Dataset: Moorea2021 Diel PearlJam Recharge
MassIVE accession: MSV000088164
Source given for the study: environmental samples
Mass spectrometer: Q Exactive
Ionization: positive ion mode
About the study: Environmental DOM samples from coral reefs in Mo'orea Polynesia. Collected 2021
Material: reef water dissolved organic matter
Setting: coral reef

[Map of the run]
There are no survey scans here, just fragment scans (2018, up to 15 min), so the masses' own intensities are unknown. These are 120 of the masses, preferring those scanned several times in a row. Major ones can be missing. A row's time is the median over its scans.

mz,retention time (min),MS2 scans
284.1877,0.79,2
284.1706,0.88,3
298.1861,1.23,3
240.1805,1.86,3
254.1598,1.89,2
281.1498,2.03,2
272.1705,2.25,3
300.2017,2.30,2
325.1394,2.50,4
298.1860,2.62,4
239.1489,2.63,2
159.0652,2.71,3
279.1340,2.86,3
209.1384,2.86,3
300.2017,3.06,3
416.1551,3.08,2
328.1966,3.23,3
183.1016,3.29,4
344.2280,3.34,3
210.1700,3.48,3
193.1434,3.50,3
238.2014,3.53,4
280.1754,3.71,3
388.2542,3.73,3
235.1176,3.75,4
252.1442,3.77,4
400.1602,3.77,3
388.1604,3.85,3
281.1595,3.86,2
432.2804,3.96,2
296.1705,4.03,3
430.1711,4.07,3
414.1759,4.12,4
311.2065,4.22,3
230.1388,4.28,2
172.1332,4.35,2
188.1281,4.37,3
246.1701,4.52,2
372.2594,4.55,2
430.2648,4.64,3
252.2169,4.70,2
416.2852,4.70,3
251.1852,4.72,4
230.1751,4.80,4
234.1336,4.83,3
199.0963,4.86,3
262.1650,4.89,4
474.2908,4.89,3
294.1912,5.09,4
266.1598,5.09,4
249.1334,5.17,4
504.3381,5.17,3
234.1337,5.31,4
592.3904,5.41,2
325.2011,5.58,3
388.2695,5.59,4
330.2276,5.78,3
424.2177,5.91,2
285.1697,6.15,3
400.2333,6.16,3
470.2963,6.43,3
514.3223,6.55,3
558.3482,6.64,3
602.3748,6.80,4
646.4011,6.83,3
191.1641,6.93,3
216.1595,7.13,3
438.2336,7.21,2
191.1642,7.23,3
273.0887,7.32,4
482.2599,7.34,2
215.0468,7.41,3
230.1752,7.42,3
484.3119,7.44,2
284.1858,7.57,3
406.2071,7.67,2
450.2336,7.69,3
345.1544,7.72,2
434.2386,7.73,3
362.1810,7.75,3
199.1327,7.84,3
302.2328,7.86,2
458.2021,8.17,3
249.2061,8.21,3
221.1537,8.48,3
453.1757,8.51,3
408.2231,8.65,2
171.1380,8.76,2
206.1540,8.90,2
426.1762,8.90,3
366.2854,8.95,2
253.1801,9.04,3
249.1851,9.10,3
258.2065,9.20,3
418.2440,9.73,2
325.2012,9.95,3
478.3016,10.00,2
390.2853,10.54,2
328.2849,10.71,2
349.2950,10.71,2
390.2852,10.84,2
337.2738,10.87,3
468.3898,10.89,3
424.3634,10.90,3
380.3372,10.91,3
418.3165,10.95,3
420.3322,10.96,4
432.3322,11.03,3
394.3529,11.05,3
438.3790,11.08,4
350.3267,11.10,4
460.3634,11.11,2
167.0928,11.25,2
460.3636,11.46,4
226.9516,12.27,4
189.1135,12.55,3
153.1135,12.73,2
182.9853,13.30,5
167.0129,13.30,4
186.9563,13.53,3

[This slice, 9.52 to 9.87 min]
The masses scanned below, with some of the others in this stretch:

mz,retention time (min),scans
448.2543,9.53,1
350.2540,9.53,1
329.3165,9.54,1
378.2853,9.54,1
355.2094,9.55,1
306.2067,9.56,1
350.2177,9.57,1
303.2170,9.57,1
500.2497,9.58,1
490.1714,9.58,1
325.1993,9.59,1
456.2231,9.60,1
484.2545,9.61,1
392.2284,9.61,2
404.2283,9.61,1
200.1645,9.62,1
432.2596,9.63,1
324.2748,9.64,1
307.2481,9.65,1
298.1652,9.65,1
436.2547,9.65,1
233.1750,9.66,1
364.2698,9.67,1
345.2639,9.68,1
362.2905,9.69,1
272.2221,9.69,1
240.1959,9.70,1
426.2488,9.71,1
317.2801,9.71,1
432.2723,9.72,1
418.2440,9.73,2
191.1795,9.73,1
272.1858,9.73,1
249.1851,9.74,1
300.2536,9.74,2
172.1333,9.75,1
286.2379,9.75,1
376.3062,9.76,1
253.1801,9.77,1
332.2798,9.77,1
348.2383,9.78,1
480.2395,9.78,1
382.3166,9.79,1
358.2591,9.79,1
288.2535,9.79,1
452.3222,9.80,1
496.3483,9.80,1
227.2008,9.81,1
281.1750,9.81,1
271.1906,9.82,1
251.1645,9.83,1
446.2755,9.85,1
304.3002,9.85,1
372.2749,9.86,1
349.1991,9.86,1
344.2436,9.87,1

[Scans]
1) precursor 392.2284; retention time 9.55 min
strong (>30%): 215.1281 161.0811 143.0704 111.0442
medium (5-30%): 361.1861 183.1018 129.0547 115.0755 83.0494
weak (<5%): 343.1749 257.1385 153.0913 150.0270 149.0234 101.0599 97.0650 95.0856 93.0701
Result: C18H34NO8+; most likely C18H30O8 as [M+NH4]+. No structure assigned.
Candidates for C18H30O8 [M+NH4]+, with the chance of each:
COC(=O)CCCCC(=O)OCCCCOC(=O)CCCCC(=O)OC: 0.31
not listed: 0.69
Peak formulas, by exact mass:
m/z 83.0494 C5H7O+
m/z 97.0650 C6H9O+
m/z 111.0442 C6H7O2+
m/z 115.0755 C6H11O2+
m/z 129.0547 C6H9O3+
m/z 143.0704 C7H11O3+
m/z 161.0811 C7H13O4+
m/z 183.1018 C10H15O3+
m/z 215.1281 C11H19O4+
m/z 361.1861 C17H29O8+

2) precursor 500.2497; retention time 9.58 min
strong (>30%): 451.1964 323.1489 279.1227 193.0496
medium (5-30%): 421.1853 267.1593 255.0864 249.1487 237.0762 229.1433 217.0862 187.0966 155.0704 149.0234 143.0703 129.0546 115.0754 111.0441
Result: C24H38NO10+; most likely C24H34O10 as [M+NH4]+. No structure assigned.
Peak formulas, by exact mass:
m/z 111.0441 C6H7O2+
m/z 115.0754 C6H11O2+
m/z 129.0546 C6H9O3+
m/z 143.0703 C7H11O3+
m/z 149.0234 C8H5O3+
m/z 155.0704 C8H11O3+
m/z 187.0966 C9H15O4+
m/z 193.0496 C10H9O4+
m/z 217.0862 C13H13O3+
m/z 229.1433 C12H21O4+
m/z 237.0762 C12H13O5+
m/z 249.1487 C15H21O3+
m/z 255.0864 C12H15O6+
m/z 267.1593 C15H23O4+
m/z 279.1227 C15H19O5+
m/z 323.1489 C17H23O6+
m/z 421.1853 C22H29O8+
m/z 451.1964 C23H31O9+

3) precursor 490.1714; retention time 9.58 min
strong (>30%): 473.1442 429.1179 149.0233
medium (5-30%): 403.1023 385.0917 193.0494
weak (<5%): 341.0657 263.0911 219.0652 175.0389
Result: C24H28NO10+; most likely C24H24O10 as [M+NH4]+. No structure assigned. Likely class: Carboxylic acids and derivatives.
Candidates for C24H24O10 [M+NH4]+, with the chance of each:
O=C1OCCOCCOC(=O)c2ccc(cc2)C(=O)OCCOCCOC(=O)c2ccc1cc2: 0.22
O=C1OCCOCCOC(=O)c2cccc(c2)C(=O)OCCOCCOC(=O)c2cccc1c2: 0.13
O=C1OCCOCCOC(=O)c2ccccc2C(=O)OCCOCCOC(=O)c2ccccc21: 0.05
not listed: 0.60
Peak formulas, by exact mass:
m/z 149.0233 C8H5O3+
m/z 193.0494 C10H9O4+
m/z 385.0917 C20H17O8+
m/z 403.1023 C20H19O9+
m/z 429.1179 C22H21O9+
m/z 473.1442 C24H25O10+

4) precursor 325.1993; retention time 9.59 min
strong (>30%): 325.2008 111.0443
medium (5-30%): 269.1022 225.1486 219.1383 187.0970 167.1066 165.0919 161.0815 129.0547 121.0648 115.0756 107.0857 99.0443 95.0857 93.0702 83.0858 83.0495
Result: C16H30NaO5+; most likely C16H30O5 as [M+Na]+. No structure assigned. Another ion of the same compound would help confirm this.
Peak formulas, by exact mass:
m/z 83.0495 C5H7O+
m/z 83.0858 C6H11+
m/z 93.0702 C7H9+
m/z 95.0857 C7H11+
m/z 99.0443 C5H7O2+
m/z 107.0857 C8H11+
m/z 111.0443 C6H7O2+
m/z 115.0756 C6H11O2+
m/z 121.0648 C8H9O+
m/z 129.0547 C6H9O3+
m/z 161.0815 C7H13O4+
m/z 165.0919 C10H13O2+
m/z 167.1066 C10H15O2+
m/z 187.0970 C9H15O4+
m/z 219.1383 C14H19O2+
m/z 225.1486 C13H21O3+
m/z 325.2008 C16H30NaO5+ precursor

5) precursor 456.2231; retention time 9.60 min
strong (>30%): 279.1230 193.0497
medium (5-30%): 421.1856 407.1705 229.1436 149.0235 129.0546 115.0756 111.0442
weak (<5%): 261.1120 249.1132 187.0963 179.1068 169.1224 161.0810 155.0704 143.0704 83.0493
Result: C22H34NO9+; most likely C22H30O9 as [M+NH4]+. No structure assigned.
Peak formulas, by exact mass:
m/z 111.0442 C6H7O2+
m/z 115.0756 C6H11O2+
m/z 129.0546 C6H9O3+
m/z 143.0704 C7H11O3+
m/z 149.0235 C8H5O3+
m/z 193.0497 C10H9O4+
m/z 229.1436 C12H21O4+
m/z 279.1230 C15H19O5+
m/z 407.1705 C21H27O8+
m/z 421.1856 C22H29O8+

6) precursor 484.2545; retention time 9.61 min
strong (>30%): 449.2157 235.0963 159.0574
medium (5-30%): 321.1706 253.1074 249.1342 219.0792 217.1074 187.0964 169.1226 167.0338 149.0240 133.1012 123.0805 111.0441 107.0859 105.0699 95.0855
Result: C24H38NO9+; most likely C24H34O9 as [M+NH4]+. No structure assigned. A better scan would help confirm this.
Peak formulas, by exact mass:
m/z 95.0855 C7H11+
m/z 105.0699 C8H9+
m/z 107.0859 C8H11+
m/z 111.0441 C6H7O2+
m/z 123.0805 C8H11O+
m/z 133.1012 C10H13+
m/z 149.0240 C8H5O3+
m/z 167.0338 C8H7O4+
m/z 169.1226 C10H17O2+
m/z 187.0964 C9H15O4+
m/z 217.1074 C10H17O5+
m/z 235.0963 C13H15O4+
m/z 249.1342 C11H21O6+
m/z 253.1074 C13H17O5+
m/z 321.1706 C18H25O5+
m/z 449.2157 C24H33O8+

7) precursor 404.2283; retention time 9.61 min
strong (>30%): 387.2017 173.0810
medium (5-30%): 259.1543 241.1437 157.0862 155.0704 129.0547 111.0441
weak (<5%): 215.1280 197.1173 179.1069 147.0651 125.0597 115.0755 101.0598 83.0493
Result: C19H34NO8+; most likely C19H30O8 as [M+NH4]+. No structure assigned. Likely class: Carboxylic acids and derivatives.
Candidates for C19H30O8 [M+NH4]+, with the chance of each:
CC1(C)COC(=O)CCCCC(=O)OCCOC(=O)CCCCC(=O)OC1: 0.43
not listed: 0.57
Peak formulas, by exact mass:
m/z 101.0598 C5H9O2+
m/z 111.0441 C6H7O2+
m/z 129.0547 C6H9O3+
m/z 155.0704 C8H11O3+
m/z 157.0862 C8H13O3+
m/z 173.0810 C8H13O4+
m/z 241.1437 C13H21O4+
m/z 259.1543 C13H23O5+
m/z 387.2017 C19H31O8+

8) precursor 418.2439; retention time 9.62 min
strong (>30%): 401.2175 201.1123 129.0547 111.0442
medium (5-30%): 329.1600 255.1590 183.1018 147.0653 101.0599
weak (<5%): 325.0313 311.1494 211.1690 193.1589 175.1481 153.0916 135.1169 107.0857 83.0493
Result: The ion is C20H36NO8+.
Peak formulas, by exact mass:
m/z 101.0599 C5H9O2+
m/z 111.0442 C6H7O2+
m/z 129.0547 C6H9O3+
m/z 147.0653 C6H11O4+
m/z 183.1018 C10H15O3+
m/z 201.1123 C10H17O4+
m/z 255.1590 C14H23O4+
m/z 329.1600 C16H25O7+
m/z 401.2175 C20H33O8+

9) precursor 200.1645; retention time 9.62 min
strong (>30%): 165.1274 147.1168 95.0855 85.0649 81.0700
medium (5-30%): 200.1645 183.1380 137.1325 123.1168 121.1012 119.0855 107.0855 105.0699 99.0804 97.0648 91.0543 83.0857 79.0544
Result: The ion is C11H22NO2+.
Peak formulas, by exact mass:
m/z 79.0544 C6H7+
m/z 81.0700 C6H9+
m/z 83.0857 C6H11+
m/z 85.0649 C5H9O+
m/z 91.0543 C7H7+
m/z 95.0855 C7H11+
m/z 97.0648 C6H9O+
m/z 99.0804 C6H11O+
m/z 105.0699 C8H9+
m/z 107.0855 C8H11+
m/z 119.0855 C9H11+
m/z 121.1012 C9H13+
m/z 123.1168 C9H15+
m/z 137.1325 C10H17+
m/z 147.1168 C11H15+
m/z 165.1274 C11H17O+
m/z 183.1380 C11H19O2+
m/z 200.1645 C11H22NO2+ precursor

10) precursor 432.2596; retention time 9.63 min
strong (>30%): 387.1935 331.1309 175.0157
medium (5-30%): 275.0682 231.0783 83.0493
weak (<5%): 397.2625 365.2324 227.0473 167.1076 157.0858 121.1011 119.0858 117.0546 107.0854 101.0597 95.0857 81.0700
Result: Ion formula probably C21H38NO8+. Another ion of the same compound would help confirm this. Much of the strong signal is not assigned to this ion.

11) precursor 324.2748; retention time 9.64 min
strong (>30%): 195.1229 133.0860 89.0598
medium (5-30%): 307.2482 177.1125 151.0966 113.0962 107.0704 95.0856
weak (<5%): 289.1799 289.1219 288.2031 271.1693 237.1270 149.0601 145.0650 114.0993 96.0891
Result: C16H38NO5+; most likely C16H34O5 as [M+NH4]+. No structure assigned. Likely class: Organooxygen compounds.
Candidates for C16H34O5 [M+NH4]+, with the chance of each:
CCCCCCCCOCCOCCOCCOCCO: 0.18
not listed: 0.82
Peak formulas, by exact mass:
m/z 89.0598 C4H9O2+
m/z 95.0856 C7H11+
m/z 107.0704 C4H11O3+
m/z 113.0962 C7H13O+
m/z 133.0860 C6H13O3+
m/z 151.0966 C6H15O4+
m/z 177.1125 C8H17O4+
m/z 195.1229 C8H19O5+
m/z 307.2482 C16H35O5+

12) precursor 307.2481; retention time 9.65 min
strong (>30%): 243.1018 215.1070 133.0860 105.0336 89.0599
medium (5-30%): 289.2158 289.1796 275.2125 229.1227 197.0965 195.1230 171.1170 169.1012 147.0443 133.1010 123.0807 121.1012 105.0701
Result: Appears at about the same time as scan 11, and together they fit one molecule, C16H34O5, as [M+NH4]+ there and [M+H]+ here. The ion is then C16H35O5+.

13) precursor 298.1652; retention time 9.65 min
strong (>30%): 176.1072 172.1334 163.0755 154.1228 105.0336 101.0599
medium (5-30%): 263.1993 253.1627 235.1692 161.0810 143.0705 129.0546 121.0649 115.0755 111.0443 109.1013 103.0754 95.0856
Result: The ion is C15H24NO5+.
Peak formulas, by exact mass:
m/z 95.0856 C7H11+
m/z 101.0599 C5H9O2+
m/z 103.0754 C5H11O2+
m/z 105.0336 C7H5O+
m/z 109.1013 C8H13+
m/z 111.0443 C6H7O2+
m/z 115.0755 C6H11O2+
m/z 121.0649 C8H9O+
m/z 129.0546 C6H9O3+
m/z 143.0705 C7H11O3+
m/z 154.1228 C9H16NO+
m/z 161.0810 C7H13O4+
m/z 163.0755 C10H11O2+
m/z 172.1334 C9H18NO2+
m/z 176.1072 C11H14NO+

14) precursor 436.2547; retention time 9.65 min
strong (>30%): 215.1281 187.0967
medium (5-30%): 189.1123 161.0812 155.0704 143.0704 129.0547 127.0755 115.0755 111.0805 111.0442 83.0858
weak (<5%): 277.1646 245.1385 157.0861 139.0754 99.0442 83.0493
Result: C20H38NO9+; most likely C20H34O9 as [M+NH4]+. No structure assigned. Likely class: Carboxylic acids and derivatives.
Peak formulas, by exact mass:
m/z 83.0858 C6H11+
m/z 99.0442 C5H7O2+
m/z 111.0442 C6H7O2+
m/z 111.0805 C7H11O+
m/z 115.0755 C6H11O2+
m/z 127.0755 C7H11O2+
m/z 129.0547 C6H9O3+
m/z 139.0754 C8H11O2+
m/z 143.0704 C7H11O3+
m/z 155.0704 C8H11O3+
m/z 157.0861 C8H13O3+
m/z 161.0812 C7H13O4+
m/z 187.0967 C9H15O4+
m/z 189.1123 C9H17O4+
m/z 215.1281 C11H19O4+
m/z 245.1385 C12H21O5+
m/z 277.1646 C13H25O6+

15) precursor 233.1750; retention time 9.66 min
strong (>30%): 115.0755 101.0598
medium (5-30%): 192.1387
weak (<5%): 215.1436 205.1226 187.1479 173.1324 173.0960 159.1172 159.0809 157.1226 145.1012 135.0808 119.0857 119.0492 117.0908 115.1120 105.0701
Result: C12H25O4+; most likely C12H24O4 as [M+H]+. No structure assigned.
Peak formulas, by exact mass:
m/z 101.0598 C5H9O2+
m/z 115.0755 C6H11O2+

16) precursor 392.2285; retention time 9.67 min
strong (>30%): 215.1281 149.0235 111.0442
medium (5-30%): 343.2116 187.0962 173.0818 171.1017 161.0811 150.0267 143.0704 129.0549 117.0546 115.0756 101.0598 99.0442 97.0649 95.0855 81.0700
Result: C18H34NO8+; most likely C18H30O8 as [M+NH4]+. No structure assigned.
Peak formulas, by exact mass:
m/z 81.0700 C6H9+
m/z 95.0855 C7H11+
m/z 97.0649 C6H9O+
m/z 99.0442 C5H7O2+
m/z 101.0598 C5H9O2+
m/z 111.0442 C6H7O2+
m/z 115.0756 C6H11O2+
m/z 117.0546 C5H9O3+
m/z 129.0549 C6H9O3+
m/z 143.0704 C7H11O3+
m/z 149.0235 C8H5O3+
m/z 161.0811 C7H13O4+
m/z 171.1017 C9H15O3+
m/z 173.0818 C8H13O4+
m/z 187.0962 C9H15O4+
m/z 215.1281 C11H19O4+

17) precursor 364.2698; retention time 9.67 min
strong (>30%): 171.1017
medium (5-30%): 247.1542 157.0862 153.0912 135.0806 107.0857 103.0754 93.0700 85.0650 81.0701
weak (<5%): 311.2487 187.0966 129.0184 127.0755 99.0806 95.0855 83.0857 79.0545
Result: Ion formula probably C18H38NO6+.
Peak formulas, by exact mass:
m/z 81.0701 C6H9+
m/z 85.0650 C5H9O+
m/z 93.0700 C7H9+
m/z 103.0754 C5H11O2+
m/z 107.0857 C8H11+
m/z 135.0806 C9H11O+
m/z 153.0912 C9H13O2+
m/z 157.0862 C8H13O3+
m/z 171.1017 C9H15O3+
m/z 247.1542 C12H23O5+

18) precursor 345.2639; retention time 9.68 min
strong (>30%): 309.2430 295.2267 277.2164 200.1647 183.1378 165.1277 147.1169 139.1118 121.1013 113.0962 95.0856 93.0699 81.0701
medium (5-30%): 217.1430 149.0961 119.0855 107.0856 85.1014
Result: A weak lead: FA 18:1;O3 methyl ester, C19H36O5, [M+H]+.
Peak formulas, by exact mass:
m/z 81.0701 C6H9+
m/z 85.1014 C6H13+
m/z 93.0699 C7H9+
m/z 95.0856 C7H11+
m/z 107.0856 C8H11+
m/z 113.0962 C7H13O+
m/z 119.0855 C9H11+
m/z 121.1013 C9H13+
m/z 139.1118 C9H15O+
m/z 147.1169 C11H15+
m/z 149.0961 C10H13O+
m/z 165.1277 C11H17O+
m/z 183.1378 C11H19O2+
m/z 217.1430 C11H21O4+
m/z 277.2164 C18H29O2+
m/z 295.2267 C18H31O3+
m/z 309.2430 C19H33O3+

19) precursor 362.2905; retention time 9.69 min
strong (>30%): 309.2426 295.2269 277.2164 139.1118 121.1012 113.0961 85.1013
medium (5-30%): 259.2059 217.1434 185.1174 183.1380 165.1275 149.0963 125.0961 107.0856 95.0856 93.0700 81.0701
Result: Comes out with scan 18, and together they fit one molecule, C19H36O5, as [M+H]+ there and [M+NH4]+ here. A weak lead: FA 18:1;O3 methyl ester, C19H36O5, [M+NH4]+.
Peak formulas, by exact mass:
m/z 81.0701 C6H9+
m/z 85.1013 C6H13+
m/z 93.0700 C7H9+
m/z 95.0856 C7H11+
m/z 107.0856 C8H11+
m/z 113.0961 C7H13O+
m/z 121.1012 C9H13+
m/z 125.0961 C8H13O+
m/z 139.1118 C9H15O+
m/z 149.0963 C10H13O+
m/z 165.1275 C11H17O+
m/z 183.1380 C11H19O2+
m/z 185.1174 C10H17O3+
m/z 217.1434 C11H21O4+
m/z 259.2059 C18H27O+
m/z 277.2164 C18H29O2+
m/z 295.2269 C18H31O3+
m/z 309.2426 C19H33O3+

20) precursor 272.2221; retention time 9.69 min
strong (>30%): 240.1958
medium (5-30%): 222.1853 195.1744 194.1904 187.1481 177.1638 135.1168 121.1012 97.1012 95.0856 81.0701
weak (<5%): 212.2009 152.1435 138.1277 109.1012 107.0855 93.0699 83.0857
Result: The ion is C15H30NO3+.
Peak formulas, by exact mass:
m/z 81.0701 C6H9+
m/z 95.0856 C7H11+
m/z 97.1012 C7H13+
m/z 107.0855 C8H11+
m/z 109.1012 C8H13+
m/z 121.1012 C9H13+
m/z 135.1168 C10H15+
m/z 177.1638 C13H21+
m/z 187.1481 C14H19+
m/z 194.1904 C13H24N+
m/z 195.1744 C13H23O+
m/z 222.1853 C14H24NO+
m/z 240.1958 C14H26NO2+

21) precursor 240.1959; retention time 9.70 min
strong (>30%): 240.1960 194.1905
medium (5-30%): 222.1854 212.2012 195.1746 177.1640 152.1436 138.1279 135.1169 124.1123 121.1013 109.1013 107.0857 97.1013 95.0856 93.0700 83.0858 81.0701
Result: The ion is C14H26NO2+.
Peak formulas, by exact mass:
m/z 81.0701 C6H9+
m/z 83.0858 C6H11+
m/z 93.0700 C7H9+
m/z 95.0856 C7H11+
m/z 97.1013 C7H13+
m/z 107.0857 C8H11+
m/z 109.1013 C8H13+
m/z 121.1013 C9H13+
m/z 124.1123 C8H14N+
m/z 135.1169 C10H15+
m/z 138.1279 C9H16N+
m/z 152.1436 C10H18N+
m/z 177.1640 C13H21+
m/z 194.1905 C13H24N+
m/z 195.1746 C13H23O+
m/z 212.2012 C13H26NO+
m/z 222.1854 C14H24NO+
m/z 240.1960 C14H26NO2+ precursor

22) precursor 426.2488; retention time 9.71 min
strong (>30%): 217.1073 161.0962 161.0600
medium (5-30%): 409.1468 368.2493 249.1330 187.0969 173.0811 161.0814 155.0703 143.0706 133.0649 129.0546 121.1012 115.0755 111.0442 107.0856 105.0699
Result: C22H36NO7+; most likely C22H32O7 as [M+NH4]+. No structure assigned.
Peak formulas, by exact mass:
m/z 105.0699 C8H9+
m/z 107.0856 C8H11+
m/z 111.0442 C6H7O2+
m/z 115.0755 C6H11O2+
m/z 121.1012 C9H13+
m/z 129.0546 C6H9O3+
m/z 133.0649 C9H9O+
m/z 143.0706 C7H11O3+
m/z 155.0703 C8H11O3+
m/z 161.0600 C10H9O2+
m/z 161.0814 C7H13O4+
m/z 161.0962 C11H13O+
m/z 173.0811 C8H13O4+
m/z 187.0969 C9H15O4+
m/z 217.1073 C10H17O5+
m/z 249.1330 C11H21O6+

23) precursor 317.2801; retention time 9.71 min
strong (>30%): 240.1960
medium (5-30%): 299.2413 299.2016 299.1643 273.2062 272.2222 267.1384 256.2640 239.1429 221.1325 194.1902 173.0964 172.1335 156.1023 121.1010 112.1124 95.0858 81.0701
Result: Ion formula probably C17H37N2O3+.
Peak formulas, by exact mass:
m/z 81.0701 C6H9+
m/z 95.0858 C7H11+
m/z 112.1124 C7H14N+
m/z 121.1010 C9H13+
m/z 156.1023 C8H14NO2+
m/z 172.1335 C9H18NO2+
m/z 240.1960 C14H26NO2+
m/z 256.2640 C16H34NO+
m/z 272.2222 C15H30NO3+

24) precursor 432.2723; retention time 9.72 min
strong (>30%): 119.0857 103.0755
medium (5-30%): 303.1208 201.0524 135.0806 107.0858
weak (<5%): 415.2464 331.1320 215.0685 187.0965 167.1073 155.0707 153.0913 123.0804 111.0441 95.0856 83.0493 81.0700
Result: Ion formula probably C23H39NNaO5+. Another ion of the same compound would help confirm this.
Peak formulas, by exact mass:
m/z 103.0755 C5H11O2+
m/z 107.0858 C8H11+
m/z 119.0857 C9H11+
m/z 135.0806 C9H11O+
m/z 201.0524 C10H10NaO3+
m/z 303.1208 C15H20NaO5+

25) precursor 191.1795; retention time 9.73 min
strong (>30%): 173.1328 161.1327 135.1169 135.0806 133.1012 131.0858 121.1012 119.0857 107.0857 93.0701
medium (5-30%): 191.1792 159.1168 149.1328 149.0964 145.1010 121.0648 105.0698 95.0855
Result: The ion is C14H23+.
Peak formulas, by exact mass:
m/z 93.0701 C7H9+
m/z 95.0855 C7H11+
m/z 105.0698 C8H9+
m/z 107.0857 C8H11+
m/z 119.0857 C9H11+
m/z 121.1012 C9H13+
m/z 133.1012 C10H13+
m/z 135.1169 C10H15+
m/z 149.1328 C11H17+
m/z 161.1327 C12H17+
m/z 191.1792 C14H23+ precursor

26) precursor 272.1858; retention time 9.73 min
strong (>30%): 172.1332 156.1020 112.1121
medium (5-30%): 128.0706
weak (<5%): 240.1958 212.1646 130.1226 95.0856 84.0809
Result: C14H26NO4+; most likely C14H25NO4 as [M+H]+. No structure assigned. Likely class: Piperidines.
Candidates for C14H25NO4 [M+H]+, with the chance of each:
CC(=O)OCCC1CCCCN1C(=O)OC(C)(C)C: 0.28
butan-2-yl 2-(2-acetyloxyethyl)piperidine-1-carboxylate, CCC(C)OC(=O)N1CCCCC1CCOC(C)=O (in silico): 0.03
not listed: 0.69
Peak formulas, by exact mass:
m/z 84.0809 C5H10N+
m/z 112.1121 C7H14N+
m/z 128.0706 C6H10NO2+
m/z 156.1020 C8H14NO2+
m/z 172.1332 C9H18NO2+

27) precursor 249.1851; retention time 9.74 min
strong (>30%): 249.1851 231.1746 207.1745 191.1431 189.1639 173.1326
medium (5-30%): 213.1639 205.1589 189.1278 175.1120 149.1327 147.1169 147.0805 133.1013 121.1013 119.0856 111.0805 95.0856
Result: The ion is C16H25O2+.
Peak formulas, by exact mass:
m/z 95.0856 C7H11+
m/z 111.0805 C7H11O+
m/z 119.0856 C9H11+
m/z 121.1013 C9H13+
m/z 133.1013 C10H13+
m/z 147.0805 C10H11O+
m/z 147.1169 C11H15+
m/z 149.1327 C11H17+
m/z 173.1326 C13H17+
m/z 175.1120 C12H15O+
m/z 189.1278 C13H17O+
m/z 189.1639 C14H21+
m/z 191.1431 C13H19O+
m/z 205.1589 C14H21O+
m/z 207.1745 C14H23O+
m/z 213.1639 C16H21+
m/z 231.1746 C16H23O+
m/z 249.1851 C16H25O2+ precursor

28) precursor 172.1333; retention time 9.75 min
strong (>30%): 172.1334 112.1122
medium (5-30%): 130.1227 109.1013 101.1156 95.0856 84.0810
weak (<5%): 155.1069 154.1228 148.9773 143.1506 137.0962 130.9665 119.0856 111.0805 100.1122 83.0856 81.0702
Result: The ion is C9H18NO2+.
Peak formulas, by exact mass:
m/z 84.0810 C5H10N+
m/z 95.0856 C7H11+
m/z 100.1122 C6H14N+
m/z 109.1013 C8H13+
m/z 112.1122 C7H14N+
m/z 130.1227 C7H16NO+
m/z 155.1069 C9H15O2+
m/z 172.1334 C9H18NO2+ precursor

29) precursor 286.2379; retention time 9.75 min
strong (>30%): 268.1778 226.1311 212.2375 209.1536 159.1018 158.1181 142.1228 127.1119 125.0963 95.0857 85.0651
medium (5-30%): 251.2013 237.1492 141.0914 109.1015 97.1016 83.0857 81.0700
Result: The ion is C16H32NO3+.
Peak formulas, by exact mass:
m/z 81.0700 C6H9+
m/z 83.0857 C6H11+
m/z 85.0651 C5H9O+
m/z 95.0857 C7H11+
m/z 97.1016 C7H13+
m/z 109.1015 C8H13+
m/z 125.0963 C8H13O+
m/z 127.1119 C8H15O+
m/z 141.0914 C8H13O2+
m/z 158.1181 C8H16NO2+
m/z 159.1018 C8H15O3+
m/z 209.1536 C13H21O2+
m/z 212.2375 C14H30N+
m/z 251.2013 C16H27O2+

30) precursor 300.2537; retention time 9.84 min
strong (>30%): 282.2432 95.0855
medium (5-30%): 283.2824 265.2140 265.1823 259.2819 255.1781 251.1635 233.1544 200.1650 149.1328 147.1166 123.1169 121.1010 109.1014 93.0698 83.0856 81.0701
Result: The ion is C17H34NO3+.
Peak formulas, by exact mass:
m/z 81.0701 C6H9+
m/z 83.0856 C6H11+
m/z 93.0698 C7H9+
m/z 95.0855 C7H11+
m/z 109.1014 C8H13+
m/z 121.1010 C9H13+
m/z 123.1169 C9H15+
m/z 147.1166 C11H15+
m/z 149.1328 C11H17+
m/z 200.1650 C11H22NO2+
m/z 282.2432 C17H32NO2+

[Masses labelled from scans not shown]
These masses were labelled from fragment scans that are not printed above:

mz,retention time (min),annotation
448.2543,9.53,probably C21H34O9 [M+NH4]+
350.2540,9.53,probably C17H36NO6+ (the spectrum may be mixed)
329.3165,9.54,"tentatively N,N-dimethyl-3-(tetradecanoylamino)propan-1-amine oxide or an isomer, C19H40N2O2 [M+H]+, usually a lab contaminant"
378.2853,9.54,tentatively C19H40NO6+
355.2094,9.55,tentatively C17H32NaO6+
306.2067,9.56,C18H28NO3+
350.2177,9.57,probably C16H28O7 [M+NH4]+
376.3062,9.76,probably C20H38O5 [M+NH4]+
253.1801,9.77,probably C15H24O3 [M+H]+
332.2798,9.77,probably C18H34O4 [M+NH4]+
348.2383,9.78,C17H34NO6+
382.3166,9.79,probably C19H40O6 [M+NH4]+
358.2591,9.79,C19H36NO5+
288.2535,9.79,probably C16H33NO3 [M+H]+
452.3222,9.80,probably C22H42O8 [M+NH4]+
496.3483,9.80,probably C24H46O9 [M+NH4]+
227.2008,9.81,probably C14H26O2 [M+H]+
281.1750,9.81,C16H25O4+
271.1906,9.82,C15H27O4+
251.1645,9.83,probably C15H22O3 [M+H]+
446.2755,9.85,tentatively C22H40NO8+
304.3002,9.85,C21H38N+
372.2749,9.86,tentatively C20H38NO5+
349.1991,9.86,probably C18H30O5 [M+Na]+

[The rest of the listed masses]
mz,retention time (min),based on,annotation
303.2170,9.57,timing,probably [M+H]+ of the molecule that gives 325.1993 (C16H30O5)
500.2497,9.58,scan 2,probably C24H34O10 [M+NH4]+
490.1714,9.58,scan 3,probably C24H24O10 [M+NH4]+
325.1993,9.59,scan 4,probably C16H30O5 [M+Na]+
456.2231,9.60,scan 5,probably C22H30O9 [M+NH4]+
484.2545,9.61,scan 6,probably C24H34O9 [M+NH4]+
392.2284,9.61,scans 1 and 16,probably C18H30O8 [M+NH4]+
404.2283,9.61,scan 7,probably C19H30O8 [M+NH4]+
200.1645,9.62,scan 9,C11H22NO2+
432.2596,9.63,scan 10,tentatively C21H38NO8+ (the spectrum may be mixed)
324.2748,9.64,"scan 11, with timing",probably [M+NH4]+ of the molecule that gives 307.2481 (C16H34O5)
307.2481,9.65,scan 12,probably C16H34O5 [M+H]+
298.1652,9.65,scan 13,C15H24NO5+
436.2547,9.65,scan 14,probably C20H34O9 [M+NH4]+
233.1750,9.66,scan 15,probably C12H24O4 [M+H]+
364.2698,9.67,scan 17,"tentatively C18H38NO6+, in a PEG-type series, so probably a contaminant"
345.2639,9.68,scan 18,"tentatively FA 18:1;O3 methyl ester, C19H36O5 [M+H]+"
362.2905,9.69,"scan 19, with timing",probably [M+NH4]+ of the molecule that gives 345.2639 (tentatively FA 18:1;O3 methyl ester)
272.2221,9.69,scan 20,C15H30NO3+
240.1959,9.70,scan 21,C14H26NO2+
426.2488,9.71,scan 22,probably C22H32O7 [M+NH4]+
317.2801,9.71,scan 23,tentatively C17H37N2O3+
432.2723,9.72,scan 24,tentatively C23H39NNaO5+
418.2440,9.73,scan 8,C20H36NO8+
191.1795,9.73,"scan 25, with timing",probably [M+H-2H2O]+ of the molecule that gives 227.2008 (C14H26O2)
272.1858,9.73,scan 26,probably C14H25NO4 [M+H]+
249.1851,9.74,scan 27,C16H25O2+
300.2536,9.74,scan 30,C17H34NO3+
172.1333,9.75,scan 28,C9H18NO2+
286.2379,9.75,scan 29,C16H32NO3+
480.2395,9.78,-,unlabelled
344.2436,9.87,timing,probably [M+NH4]+ of the molecule that gives 349.1991 (C18H30O5)

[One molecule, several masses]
- At 9.59 min, 2 masses probably come from one molecule, C16H30O5: 325.1993 [M+Na]+ and 303.2170 [M+H]+.
- At 9.65 min, 2 masses probably come from one molecule, C16H34O5: 307.2481 [M+H]+ and 324.2748 [M+NH4]+.
- At 9.68 min, 2 masses probably come from one molecule, tentatively FA 18:1;O3 methyl ester (C19H36O5): 345.2639 [M+H]+ and 362.2905 [M+NH4]+.
- At 9.81 min, 2 masses probably come from one molecule, C14H26O2: 227.2008 [M+H]+ and 191.1795 [M+H-2H2O]+.
- At 9.86 min, 2 masses probably come from one molecule, C18H30O5: 349.1991 [M+Na]+ and 344.2436 [M+NH4]+.